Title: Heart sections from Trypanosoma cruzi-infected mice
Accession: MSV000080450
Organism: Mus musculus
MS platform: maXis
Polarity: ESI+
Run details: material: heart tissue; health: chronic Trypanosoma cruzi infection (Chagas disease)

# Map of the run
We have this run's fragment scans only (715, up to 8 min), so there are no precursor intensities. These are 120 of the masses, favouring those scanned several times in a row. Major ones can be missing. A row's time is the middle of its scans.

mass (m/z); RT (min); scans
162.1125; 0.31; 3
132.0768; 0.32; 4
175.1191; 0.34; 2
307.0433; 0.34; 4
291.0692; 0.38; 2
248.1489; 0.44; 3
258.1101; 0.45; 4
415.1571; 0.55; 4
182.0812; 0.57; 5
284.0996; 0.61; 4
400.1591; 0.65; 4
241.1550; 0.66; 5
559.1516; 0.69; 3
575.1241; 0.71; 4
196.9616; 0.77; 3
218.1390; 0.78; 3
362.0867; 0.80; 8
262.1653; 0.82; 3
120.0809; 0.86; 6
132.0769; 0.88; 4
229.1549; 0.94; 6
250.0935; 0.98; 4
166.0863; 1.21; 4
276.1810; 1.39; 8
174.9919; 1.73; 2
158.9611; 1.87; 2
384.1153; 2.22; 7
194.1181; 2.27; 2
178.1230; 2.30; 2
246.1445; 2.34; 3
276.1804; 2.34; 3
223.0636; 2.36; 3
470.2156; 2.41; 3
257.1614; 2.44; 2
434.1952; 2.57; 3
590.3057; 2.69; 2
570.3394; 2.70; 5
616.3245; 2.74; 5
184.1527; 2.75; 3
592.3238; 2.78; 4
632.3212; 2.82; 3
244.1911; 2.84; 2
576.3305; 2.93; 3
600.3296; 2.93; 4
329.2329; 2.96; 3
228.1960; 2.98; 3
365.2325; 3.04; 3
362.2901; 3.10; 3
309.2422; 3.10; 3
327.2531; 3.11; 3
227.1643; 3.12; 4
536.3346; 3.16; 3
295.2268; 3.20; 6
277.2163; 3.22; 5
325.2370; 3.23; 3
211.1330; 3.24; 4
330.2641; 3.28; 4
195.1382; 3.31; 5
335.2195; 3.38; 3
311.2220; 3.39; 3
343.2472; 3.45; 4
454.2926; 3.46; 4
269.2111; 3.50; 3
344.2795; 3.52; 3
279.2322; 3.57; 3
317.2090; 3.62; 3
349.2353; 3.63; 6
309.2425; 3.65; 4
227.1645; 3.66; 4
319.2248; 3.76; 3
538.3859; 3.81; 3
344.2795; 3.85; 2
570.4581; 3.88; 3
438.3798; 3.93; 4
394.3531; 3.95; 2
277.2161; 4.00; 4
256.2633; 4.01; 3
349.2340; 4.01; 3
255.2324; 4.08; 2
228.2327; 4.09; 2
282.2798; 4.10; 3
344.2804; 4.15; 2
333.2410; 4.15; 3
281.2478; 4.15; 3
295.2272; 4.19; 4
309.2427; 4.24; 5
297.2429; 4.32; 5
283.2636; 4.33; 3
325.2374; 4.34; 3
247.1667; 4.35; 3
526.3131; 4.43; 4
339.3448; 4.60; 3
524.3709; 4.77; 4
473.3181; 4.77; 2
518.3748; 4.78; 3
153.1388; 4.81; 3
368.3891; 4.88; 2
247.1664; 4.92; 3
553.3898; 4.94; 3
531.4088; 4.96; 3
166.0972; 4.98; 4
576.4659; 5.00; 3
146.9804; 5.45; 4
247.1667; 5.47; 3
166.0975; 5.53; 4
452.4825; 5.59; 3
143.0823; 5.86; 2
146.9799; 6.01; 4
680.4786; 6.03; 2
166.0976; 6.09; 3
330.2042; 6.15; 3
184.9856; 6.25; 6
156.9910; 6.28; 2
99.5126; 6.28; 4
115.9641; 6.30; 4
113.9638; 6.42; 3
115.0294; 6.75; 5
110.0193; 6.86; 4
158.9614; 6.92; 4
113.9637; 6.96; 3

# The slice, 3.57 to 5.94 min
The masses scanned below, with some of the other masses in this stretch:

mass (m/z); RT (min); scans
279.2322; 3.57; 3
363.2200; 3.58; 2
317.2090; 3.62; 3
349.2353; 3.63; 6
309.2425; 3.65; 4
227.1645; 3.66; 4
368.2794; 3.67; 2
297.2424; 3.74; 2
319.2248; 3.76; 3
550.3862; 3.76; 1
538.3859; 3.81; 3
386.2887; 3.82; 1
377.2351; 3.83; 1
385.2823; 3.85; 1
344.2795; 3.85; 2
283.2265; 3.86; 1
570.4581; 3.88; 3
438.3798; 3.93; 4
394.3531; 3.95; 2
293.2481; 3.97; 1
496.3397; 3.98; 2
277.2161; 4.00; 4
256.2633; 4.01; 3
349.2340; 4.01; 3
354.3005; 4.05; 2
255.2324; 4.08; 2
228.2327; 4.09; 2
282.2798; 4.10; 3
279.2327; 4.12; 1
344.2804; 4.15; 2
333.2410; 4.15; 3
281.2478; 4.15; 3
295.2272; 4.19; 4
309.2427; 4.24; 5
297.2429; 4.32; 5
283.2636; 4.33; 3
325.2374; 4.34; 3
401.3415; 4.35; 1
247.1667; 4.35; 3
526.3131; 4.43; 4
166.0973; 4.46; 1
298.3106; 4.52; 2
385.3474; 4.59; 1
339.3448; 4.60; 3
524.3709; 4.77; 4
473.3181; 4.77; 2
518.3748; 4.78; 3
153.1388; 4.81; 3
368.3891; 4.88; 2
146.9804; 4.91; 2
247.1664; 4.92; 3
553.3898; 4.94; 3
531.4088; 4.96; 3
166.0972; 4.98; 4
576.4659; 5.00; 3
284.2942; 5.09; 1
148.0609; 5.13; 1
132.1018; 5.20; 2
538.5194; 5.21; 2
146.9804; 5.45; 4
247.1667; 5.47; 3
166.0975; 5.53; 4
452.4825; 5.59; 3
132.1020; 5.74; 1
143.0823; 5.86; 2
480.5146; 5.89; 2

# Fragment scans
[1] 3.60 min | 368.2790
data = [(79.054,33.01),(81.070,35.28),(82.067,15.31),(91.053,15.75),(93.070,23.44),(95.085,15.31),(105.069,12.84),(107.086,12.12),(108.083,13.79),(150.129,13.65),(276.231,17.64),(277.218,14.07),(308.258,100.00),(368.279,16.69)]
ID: The ion is C21H38NO4+. Confidence 1.00.
Peak assignments: 368.279 = C21H38NO4+ (precursor); 308.258 = C19H34NO2+ (C2H4O2 lost); 277.218 = C18H29O2+ (C3H9NO2 lost); 276.231 = C18H30NO+ (C3H8O3 lost); 150.129 = C10H16N+; 107.086 = C8H11+; 105.069 = C8H9+; 95.085 = C7H11+; 93.070 = C7H9+; 91.053 = C7H7+; 81.070 = C6H9+; 79.054 = C6H7+

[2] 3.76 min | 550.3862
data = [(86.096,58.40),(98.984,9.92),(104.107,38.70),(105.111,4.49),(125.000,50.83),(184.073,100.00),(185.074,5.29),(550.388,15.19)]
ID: Level 3: LPC 20:1 | C28H56NO7P | [M+H]+.
Peak assignments: 550.388 = C28H57NO7P+ (precursor); 184.073 = C5H15NO4P+; 125.000 = C2H6O4P+; 104.107 = C5H14NO+; 98.984 = H4O4P+; 86.096 = C5H12N+

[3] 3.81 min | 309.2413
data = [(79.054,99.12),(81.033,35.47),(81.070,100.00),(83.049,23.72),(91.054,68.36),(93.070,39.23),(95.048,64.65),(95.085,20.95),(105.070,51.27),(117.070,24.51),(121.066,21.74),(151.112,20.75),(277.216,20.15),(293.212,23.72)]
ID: The ion is C19H33O3+. Confidence 1.00.
Peak assignments: 293.212 = C18H29O3+ (CH4 lost); 277.216 = C18H29O2+ (CH4O lost); 151.112 = C10H15O+ (C9H18O2 lost); 121.066 = C8H9O+ (C11H24O2 lost); 117.070 = C9H9+; 105.070 = C8H9+; 95.085 = C7H11+; 95.048 = C6H7O+; 93.070 = C7H9+; 91.054 = C7H7+; 83.049 = C5H7O+; 81.070 = C6H9+; 81.033 = C5H5O+; 79.054 = C6H7+

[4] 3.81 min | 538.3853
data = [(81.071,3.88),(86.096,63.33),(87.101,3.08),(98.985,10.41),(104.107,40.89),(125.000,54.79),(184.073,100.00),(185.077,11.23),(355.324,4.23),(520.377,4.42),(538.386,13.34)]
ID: lysophosphatidylcholine; LPC 19:0; C27H56NO7P; [M+H]+.
Peak assignments: 538.386 = C27H57NO7P+ (precursor); 520.377 = C27H55NO6P+ (H2O lost); 184.073 = C5H15NO4P+; 125.000 = C2H6O4P+; 104.107 = C5H14NO+; 98.985 = H4O4P+; 86.096 = C5H12N+

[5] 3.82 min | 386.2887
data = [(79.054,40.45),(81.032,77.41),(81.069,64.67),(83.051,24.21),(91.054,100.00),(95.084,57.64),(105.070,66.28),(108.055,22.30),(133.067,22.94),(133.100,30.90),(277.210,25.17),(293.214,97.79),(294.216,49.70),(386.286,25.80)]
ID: Best ion formula, uncertain: C21H40NO5+. A better scan would help confirm this. Confidence 0.72.
Peak assignments: 386.286 = C21H40NO5+ (precursor); 133.100 = C10H13+; 105.070 = C8H9+; 95.084 = C7H11+; 91.054 = C7H7+; 81.069 = C6H9+; 79.054 = C6H7+

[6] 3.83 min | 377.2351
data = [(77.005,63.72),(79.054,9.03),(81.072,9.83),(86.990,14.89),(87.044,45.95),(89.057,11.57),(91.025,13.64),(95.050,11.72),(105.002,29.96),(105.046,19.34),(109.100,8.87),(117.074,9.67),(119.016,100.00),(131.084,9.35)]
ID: Likely formula C19H36O5S ([M+H]+, ion C19H37O5S+). A better scan would help confirm this. Confidence 0.84.
Peak assignments: 119.016 = C4H7O2S+; 117.074 = C6H13S+; 105.002 = C3H5O2S+; 87.044 = C4H7O2+; 86.990 = C3H3OS+; 79.054 = C6H7+; 77.005 = C2H5OS+

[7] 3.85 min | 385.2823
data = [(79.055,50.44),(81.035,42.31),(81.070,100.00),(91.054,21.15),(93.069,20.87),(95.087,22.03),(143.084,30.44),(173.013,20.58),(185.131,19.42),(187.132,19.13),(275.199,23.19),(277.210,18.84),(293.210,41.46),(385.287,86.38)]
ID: Small ions: 91.054 C7H7+, 81.070 C6H9+, 79.055 C6H7+. Often a marker: 91.054 (benzyl or tropylium); isomers are possible.

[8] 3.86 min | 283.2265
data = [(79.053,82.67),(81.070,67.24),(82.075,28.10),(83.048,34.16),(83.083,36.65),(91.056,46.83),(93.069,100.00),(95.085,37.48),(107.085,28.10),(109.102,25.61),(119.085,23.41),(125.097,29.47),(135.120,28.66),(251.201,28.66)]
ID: Best ion formula, uncertain: C17H31O3+. Confidence 0.90.
Peak assignments: 251.201 = C16H27O2+ (CH4O lost); 125.097 = C8H13O+ (C9H18O2 lost); 119.085 = C9H11+; 109.102 = C8H13+ (C9H18O3 lost); 107.085 = C8H11+ (C9H20O3 lost); 95.085 = C7H11+ (C10H20O3 lost); 93.069 = C7H9+ (C10H22O3 lost); 81.070 = C6H9+; 79.053 = C6H7+

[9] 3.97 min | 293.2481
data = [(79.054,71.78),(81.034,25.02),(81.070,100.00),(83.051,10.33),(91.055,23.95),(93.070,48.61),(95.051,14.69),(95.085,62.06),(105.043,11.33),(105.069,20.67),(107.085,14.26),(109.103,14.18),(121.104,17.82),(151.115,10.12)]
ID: The ion is C19H33O2+. Confidence 0.99.
Peak assignments: 107.085 = C8H11+ (C11H22O2 lost); 105.069 = C8H9+ (C11H24O2 lost); 95.085 = C7H11+ (C12H22O2 lost); 93.070 = C7H9+; 91.055 = C7H7+; 81.070 = C6H9+; 81.034 = C5H5O+; 79.054 = C6H7+

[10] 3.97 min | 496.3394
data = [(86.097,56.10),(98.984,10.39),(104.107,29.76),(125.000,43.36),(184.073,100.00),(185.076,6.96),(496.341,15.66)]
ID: Level 3: LPC 16:0 | C24H50NO7P | [M+H]+.
Peak assignments: 496.341 = C24H51NO7P+ (precursor); 184.073 = C5H15NO4P+; 125.000 = C2H6O4P+; 104.107 = C5H14NO+; 98.984 = H4O4P+; 86.097 = C5H12N+

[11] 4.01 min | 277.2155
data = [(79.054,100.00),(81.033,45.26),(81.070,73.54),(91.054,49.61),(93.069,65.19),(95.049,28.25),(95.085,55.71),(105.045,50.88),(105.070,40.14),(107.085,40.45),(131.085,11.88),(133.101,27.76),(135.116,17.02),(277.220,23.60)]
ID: The ion is C18H29O2+. Confidence 1.00.
Peak assignments: 135.116 = C10H15+ (C8H14O2 lost); 133.101 = C10H13+ (C8H16O2 lost); 131.085 = C10H11+ (C8H18O2 lost); 107.085 = C8H11+ (C10H18O2 lost); 105.070 = C8H9+ (C10H20O2 lost); 95.085 = C7H11+ (C11H18O2 lost); 95.049 = C6H7O+ (C12H22O lost); 93.069 = C7H9+ (C11H20O2 lost); 91.054 = C7H7+ (C11H22O2 lost); 81.070 = C6H9+ (C12H20O2 lost); 81.033 = C5H5O+ (C13H24O lost); 79.054 = C6H7+ (C12H22O2 lost)

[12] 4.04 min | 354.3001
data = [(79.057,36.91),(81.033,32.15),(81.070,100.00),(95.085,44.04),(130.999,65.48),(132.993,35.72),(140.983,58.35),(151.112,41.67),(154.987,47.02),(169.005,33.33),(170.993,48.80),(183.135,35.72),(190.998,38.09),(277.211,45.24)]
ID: Best ion formula, uncertain: C21H40NO3+. Some main peaks are unassigned, so the spectrum may be mixed.

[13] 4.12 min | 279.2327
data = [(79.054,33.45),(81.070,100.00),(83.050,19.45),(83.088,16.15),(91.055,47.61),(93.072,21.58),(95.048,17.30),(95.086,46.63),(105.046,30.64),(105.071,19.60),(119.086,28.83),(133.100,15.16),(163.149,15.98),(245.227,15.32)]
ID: The ion is C18H31O2+. Confidence 1.00.
Peak assignments: 163.149 = C12H19+ (C6H12O2 lost); 133.100 = C10H13+ (C8H18O2 lost); 119.086 = C9H11+ (C9H20O2 lost); 95.086 = C7H11+ (C11H20O2 lost); 95.048 = C6H7O+ (C12H24O lost); 91.055 = C7H7+ (C11H24O2 lost); 83.050 = C5H7O+ (C13H24O lost); 81.070 = C6H9+ (C12H22O2 lost); 79.054 = C6H7+

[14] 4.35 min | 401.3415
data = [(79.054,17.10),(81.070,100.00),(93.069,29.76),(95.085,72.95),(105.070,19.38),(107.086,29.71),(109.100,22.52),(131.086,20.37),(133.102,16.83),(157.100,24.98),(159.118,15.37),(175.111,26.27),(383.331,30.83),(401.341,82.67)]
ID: Likely formula C27H44O2 ([M+H]+, ion C27H45O2+). Confidence 0.99.
Peak assignments: 401.341 = C27H45O2+ (precursor); 383.331 = C27H43O+ (H2O lost); 175.111 = C12H15O+; 159.118 = C12H15+; 157.100 = C12H13+; 133.102 = C10H13+; 131.086 = C10H11+; 109.100 = C8H13+; 107.086 = C8H11+; 105.070 = C8H9+; 95.085 = C7H11+; 93.069 = C7H9+; 81.070 = C6H9+; 79.054 = C6H7+
Structure candidates for C27H44O2 [M+H]+, most likely first: 20% 7-Oxocholesterol, CC(C)CCCC(C)C1CCC2C3C(=O)C=C4CC(O)CCC4(C)C3CCC12C; 16% CC(C)CCCC(C)C1CCC2C3CCC4C(O)C(=O)C=CC4(C)C3CCC12C; 6% alfacalcidol, C=C1C(=CC=C2CCCC3(C)C2CCC3C(C)CCCC(C)C)CC(O)CC1O; 6% CCCCCCCCC1CCC2C3C(=O)C=C4CC(O)CCC4(C)C3CCC12C; 52% not listed

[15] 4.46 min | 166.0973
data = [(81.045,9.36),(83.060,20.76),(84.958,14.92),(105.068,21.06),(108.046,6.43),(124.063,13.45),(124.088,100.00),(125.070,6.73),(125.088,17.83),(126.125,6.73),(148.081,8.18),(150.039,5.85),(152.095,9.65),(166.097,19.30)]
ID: Likely formula C8H11N3O ([M+H]+, ion C8H12N3O+). Confidence 0.90.
Peak assignments: 166.097 = C8H12N3O+ (precursor); 125.070 = C6H9N2O+ (C2H3N lost); 124.088 = C6H10N3+ (C2H2O lost); 83.060 = C4H7N2+ (C4H5NO lost); 81.045 = C4H5N2+ (C4H7NO lost)

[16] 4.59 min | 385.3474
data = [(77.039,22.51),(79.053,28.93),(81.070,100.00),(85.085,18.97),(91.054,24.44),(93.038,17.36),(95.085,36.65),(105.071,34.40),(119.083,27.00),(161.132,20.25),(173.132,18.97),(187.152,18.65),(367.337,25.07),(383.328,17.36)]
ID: Best ion formula, uncertain: C27H45O+.

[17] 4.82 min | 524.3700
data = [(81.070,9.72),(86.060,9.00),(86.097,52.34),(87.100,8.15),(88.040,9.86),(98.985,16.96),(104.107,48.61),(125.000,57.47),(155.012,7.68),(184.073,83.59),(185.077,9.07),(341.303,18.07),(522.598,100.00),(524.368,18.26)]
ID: [M+H]+ of LPC 18:0, C26H54NO7P (rule-based lipid annotation). The spectrum gives chain length, not branching or attachment site.
Peak assignments: 524.368 = C26H55NO7P+ (precursor); 341.303 = C21H41O3+ (C5H14NO4P lost); 184.073 = C5H15NO4P+; 125.000 = C2H6O4P+; 104.107 = C5H14NO+; 98.985 = H4O4P+; 88.040 = C3H6NO2+; 86.097 = C5H12N+; 86.060 = C4H8NO+; 81.070 = C6H9+

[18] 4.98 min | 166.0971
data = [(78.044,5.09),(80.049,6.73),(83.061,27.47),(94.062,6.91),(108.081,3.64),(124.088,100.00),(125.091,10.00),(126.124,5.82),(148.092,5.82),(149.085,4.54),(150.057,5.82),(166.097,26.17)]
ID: Likely formula C8H11N3O ([M+H]+, ion C8H12N3O+). Confidence 0.95.
Peak assignments: 166.097 = C8H12N3O+ (precursor); 124.088 = C6H10N3+ (C2H2O lost); 83.061 = C4H7N2+ (C4H5NO lost); 80.049 = C5H6N+ (C3H6N2O lost)

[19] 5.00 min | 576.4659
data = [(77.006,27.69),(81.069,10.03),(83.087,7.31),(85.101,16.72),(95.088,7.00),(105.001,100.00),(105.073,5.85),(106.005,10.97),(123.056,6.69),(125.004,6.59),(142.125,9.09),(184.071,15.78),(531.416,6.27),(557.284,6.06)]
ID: Best ion formula, uncertain: C32H66NO5S+. Confidence 0.59.
Peak assignments: 105.073 = C5H13S+; 105.001 = C3H5O2S+; 85.101 = C6H13+; 83.087 = C6H11+; 81.069 = C6H9+; 77.006 = C2H5OS+

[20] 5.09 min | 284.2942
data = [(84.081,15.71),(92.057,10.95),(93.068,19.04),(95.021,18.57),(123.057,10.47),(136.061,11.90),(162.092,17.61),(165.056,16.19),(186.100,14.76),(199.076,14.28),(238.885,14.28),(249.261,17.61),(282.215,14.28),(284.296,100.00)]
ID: Best ion formula, uncertain: C18H38NO+. Some main peaks are unassigned, so the spectrum may be mixed.

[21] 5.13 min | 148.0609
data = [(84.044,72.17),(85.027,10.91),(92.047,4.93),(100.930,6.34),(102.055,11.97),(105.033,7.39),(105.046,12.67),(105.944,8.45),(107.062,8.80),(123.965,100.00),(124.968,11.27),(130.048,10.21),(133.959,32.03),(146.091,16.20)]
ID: The ion is C5H10NO4+. Some main peaks are unassigned, so the spectrum may be mixed.

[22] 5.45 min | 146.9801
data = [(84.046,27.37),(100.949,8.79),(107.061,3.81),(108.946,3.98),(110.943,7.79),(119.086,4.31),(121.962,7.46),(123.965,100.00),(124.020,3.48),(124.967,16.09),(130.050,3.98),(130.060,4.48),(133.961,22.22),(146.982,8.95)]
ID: Reads as inorganic or metal-containing ion. Confidence 0.80.

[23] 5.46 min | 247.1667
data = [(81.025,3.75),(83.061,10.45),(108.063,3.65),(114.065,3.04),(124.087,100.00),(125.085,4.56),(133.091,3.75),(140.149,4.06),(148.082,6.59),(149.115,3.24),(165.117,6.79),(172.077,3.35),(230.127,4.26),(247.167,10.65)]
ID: The ion is C12H19N6+. A better scan would help confirm this. Confidence 0.96.
Peak assignments: 247.167 = C12H19N6+ (precursor); 124.087 = C6H10N3+ (C6H9N3 lost); 83.061 = C4H7N2+ (C8H12N4 lost)

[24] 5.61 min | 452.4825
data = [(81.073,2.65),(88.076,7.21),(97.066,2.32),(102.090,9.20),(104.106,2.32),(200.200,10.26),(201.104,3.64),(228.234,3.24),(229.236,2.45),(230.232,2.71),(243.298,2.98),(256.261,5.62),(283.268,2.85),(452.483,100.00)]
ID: Best ion formula, uncertain: C30H62NO+.

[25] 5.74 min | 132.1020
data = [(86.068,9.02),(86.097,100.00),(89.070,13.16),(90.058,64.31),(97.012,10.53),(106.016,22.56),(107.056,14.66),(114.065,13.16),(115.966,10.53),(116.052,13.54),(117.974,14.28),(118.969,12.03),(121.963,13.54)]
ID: Likely formula C6H13NO2 ([M+H]+, ion C6H14NO2+). Some main peaks are unassigned, so the spectrum may be mixed.

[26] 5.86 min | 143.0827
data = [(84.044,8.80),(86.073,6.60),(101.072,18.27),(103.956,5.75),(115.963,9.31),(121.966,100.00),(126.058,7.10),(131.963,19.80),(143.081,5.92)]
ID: Best ion formula, uncertain: C6H11N2O2+. A better scan would help confirm this. Some main peaks are unassigned, so the spectrum may be mixed.

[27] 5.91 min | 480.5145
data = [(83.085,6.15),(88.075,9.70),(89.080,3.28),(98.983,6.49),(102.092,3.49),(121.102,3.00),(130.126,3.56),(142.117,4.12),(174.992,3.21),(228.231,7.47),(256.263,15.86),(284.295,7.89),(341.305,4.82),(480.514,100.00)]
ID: Best ion formula, uncertain: C32H66NO+.

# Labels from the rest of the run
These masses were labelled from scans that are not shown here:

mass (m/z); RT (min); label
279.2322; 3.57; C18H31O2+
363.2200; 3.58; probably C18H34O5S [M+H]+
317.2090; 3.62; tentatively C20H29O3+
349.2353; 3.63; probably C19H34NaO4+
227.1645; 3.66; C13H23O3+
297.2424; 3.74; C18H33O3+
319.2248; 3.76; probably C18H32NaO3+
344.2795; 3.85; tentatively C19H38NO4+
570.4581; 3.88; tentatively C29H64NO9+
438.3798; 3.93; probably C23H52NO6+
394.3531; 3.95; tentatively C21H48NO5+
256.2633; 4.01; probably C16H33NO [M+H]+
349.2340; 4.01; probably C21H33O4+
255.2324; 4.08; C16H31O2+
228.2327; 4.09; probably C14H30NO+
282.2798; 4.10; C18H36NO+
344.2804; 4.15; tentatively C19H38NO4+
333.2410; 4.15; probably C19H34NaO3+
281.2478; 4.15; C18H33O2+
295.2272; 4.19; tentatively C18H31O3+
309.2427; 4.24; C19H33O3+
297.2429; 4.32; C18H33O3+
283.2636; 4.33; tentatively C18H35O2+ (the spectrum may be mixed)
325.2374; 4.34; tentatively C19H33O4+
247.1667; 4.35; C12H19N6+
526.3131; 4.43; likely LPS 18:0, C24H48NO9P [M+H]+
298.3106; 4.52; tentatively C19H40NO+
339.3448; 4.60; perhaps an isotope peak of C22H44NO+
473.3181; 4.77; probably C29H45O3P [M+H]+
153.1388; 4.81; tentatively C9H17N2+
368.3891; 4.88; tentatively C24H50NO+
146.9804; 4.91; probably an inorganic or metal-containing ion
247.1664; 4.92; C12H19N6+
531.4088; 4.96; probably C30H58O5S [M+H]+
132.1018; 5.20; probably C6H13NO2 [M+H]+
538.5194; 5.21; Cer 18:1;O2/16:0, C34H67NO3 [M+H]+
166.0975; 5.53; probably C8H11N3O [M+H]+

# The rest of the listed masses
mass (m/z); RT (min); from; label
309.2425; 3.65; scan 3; C19H33O3+
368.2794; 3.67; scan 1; C21H38NO4+
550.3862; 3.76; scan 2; LPC 20:1, C28H56NO7P [M+H]+
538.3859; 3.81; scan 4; LPC 19:0, C27H56NO7P [M+H]+
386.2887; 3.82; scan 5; tentatively C21H40NO5+
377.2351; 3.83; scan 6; probably C19H36O5S [M+H]+
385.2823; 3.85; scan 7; unknown
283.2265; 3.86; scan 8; tentatively C17H31O3+
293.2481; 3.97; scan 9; C19H33O2+
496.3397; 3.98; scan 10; LPC 16:0, C24H50NO7P [M+H]+
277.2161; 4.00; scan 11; C18H29O2+
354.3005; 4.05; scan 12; tentatively C21H40NO3+ (the spectrum may be mixed)
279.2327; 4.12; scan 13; C18H31O2+
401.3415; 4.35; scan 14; probably C27H44O2 [M+H]+
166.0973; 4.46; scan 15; probably C8H11N3O [M+H]+
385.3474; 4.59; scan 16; tentatively C27H45O+
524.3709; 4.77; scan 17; LPC 18:0, C26H54NO7P [M+H]+
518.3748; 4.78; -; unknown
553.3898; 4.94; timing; probably [M+Na]+ of the molecule that gives 531.4088 (C30H58O5S)
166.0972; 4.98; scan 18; probably C8H11N3O [M+H]+
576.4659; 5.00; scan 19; tentatively C32H66NO5S+
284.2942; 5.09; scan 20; tentatively C18H38NO+ (the spectrum may be mixed)
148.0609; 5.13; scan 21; probably C5H10NO4+ (the spectrum may be mixed)
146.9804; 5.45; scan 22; probably an inorganic or metal-containing ion
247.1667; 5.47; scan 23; probably C12H19N6+
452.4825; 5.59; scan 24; tentatively C30H62NO+
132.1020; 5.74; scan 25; probably C6H13NO2 [M+H]+ (the spectrum may be mixed)
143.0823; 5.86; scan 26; tentatively C6H11N2O2+ (the spectrum may be mixed)
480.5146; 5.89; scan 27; tentatively C32H66NO+

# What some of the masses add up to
- At 4.96 min, 2 masses probably come from one molecule, C30H58O5S: 531.4088 [M+H]+ and 553.3898 [M+Na]+.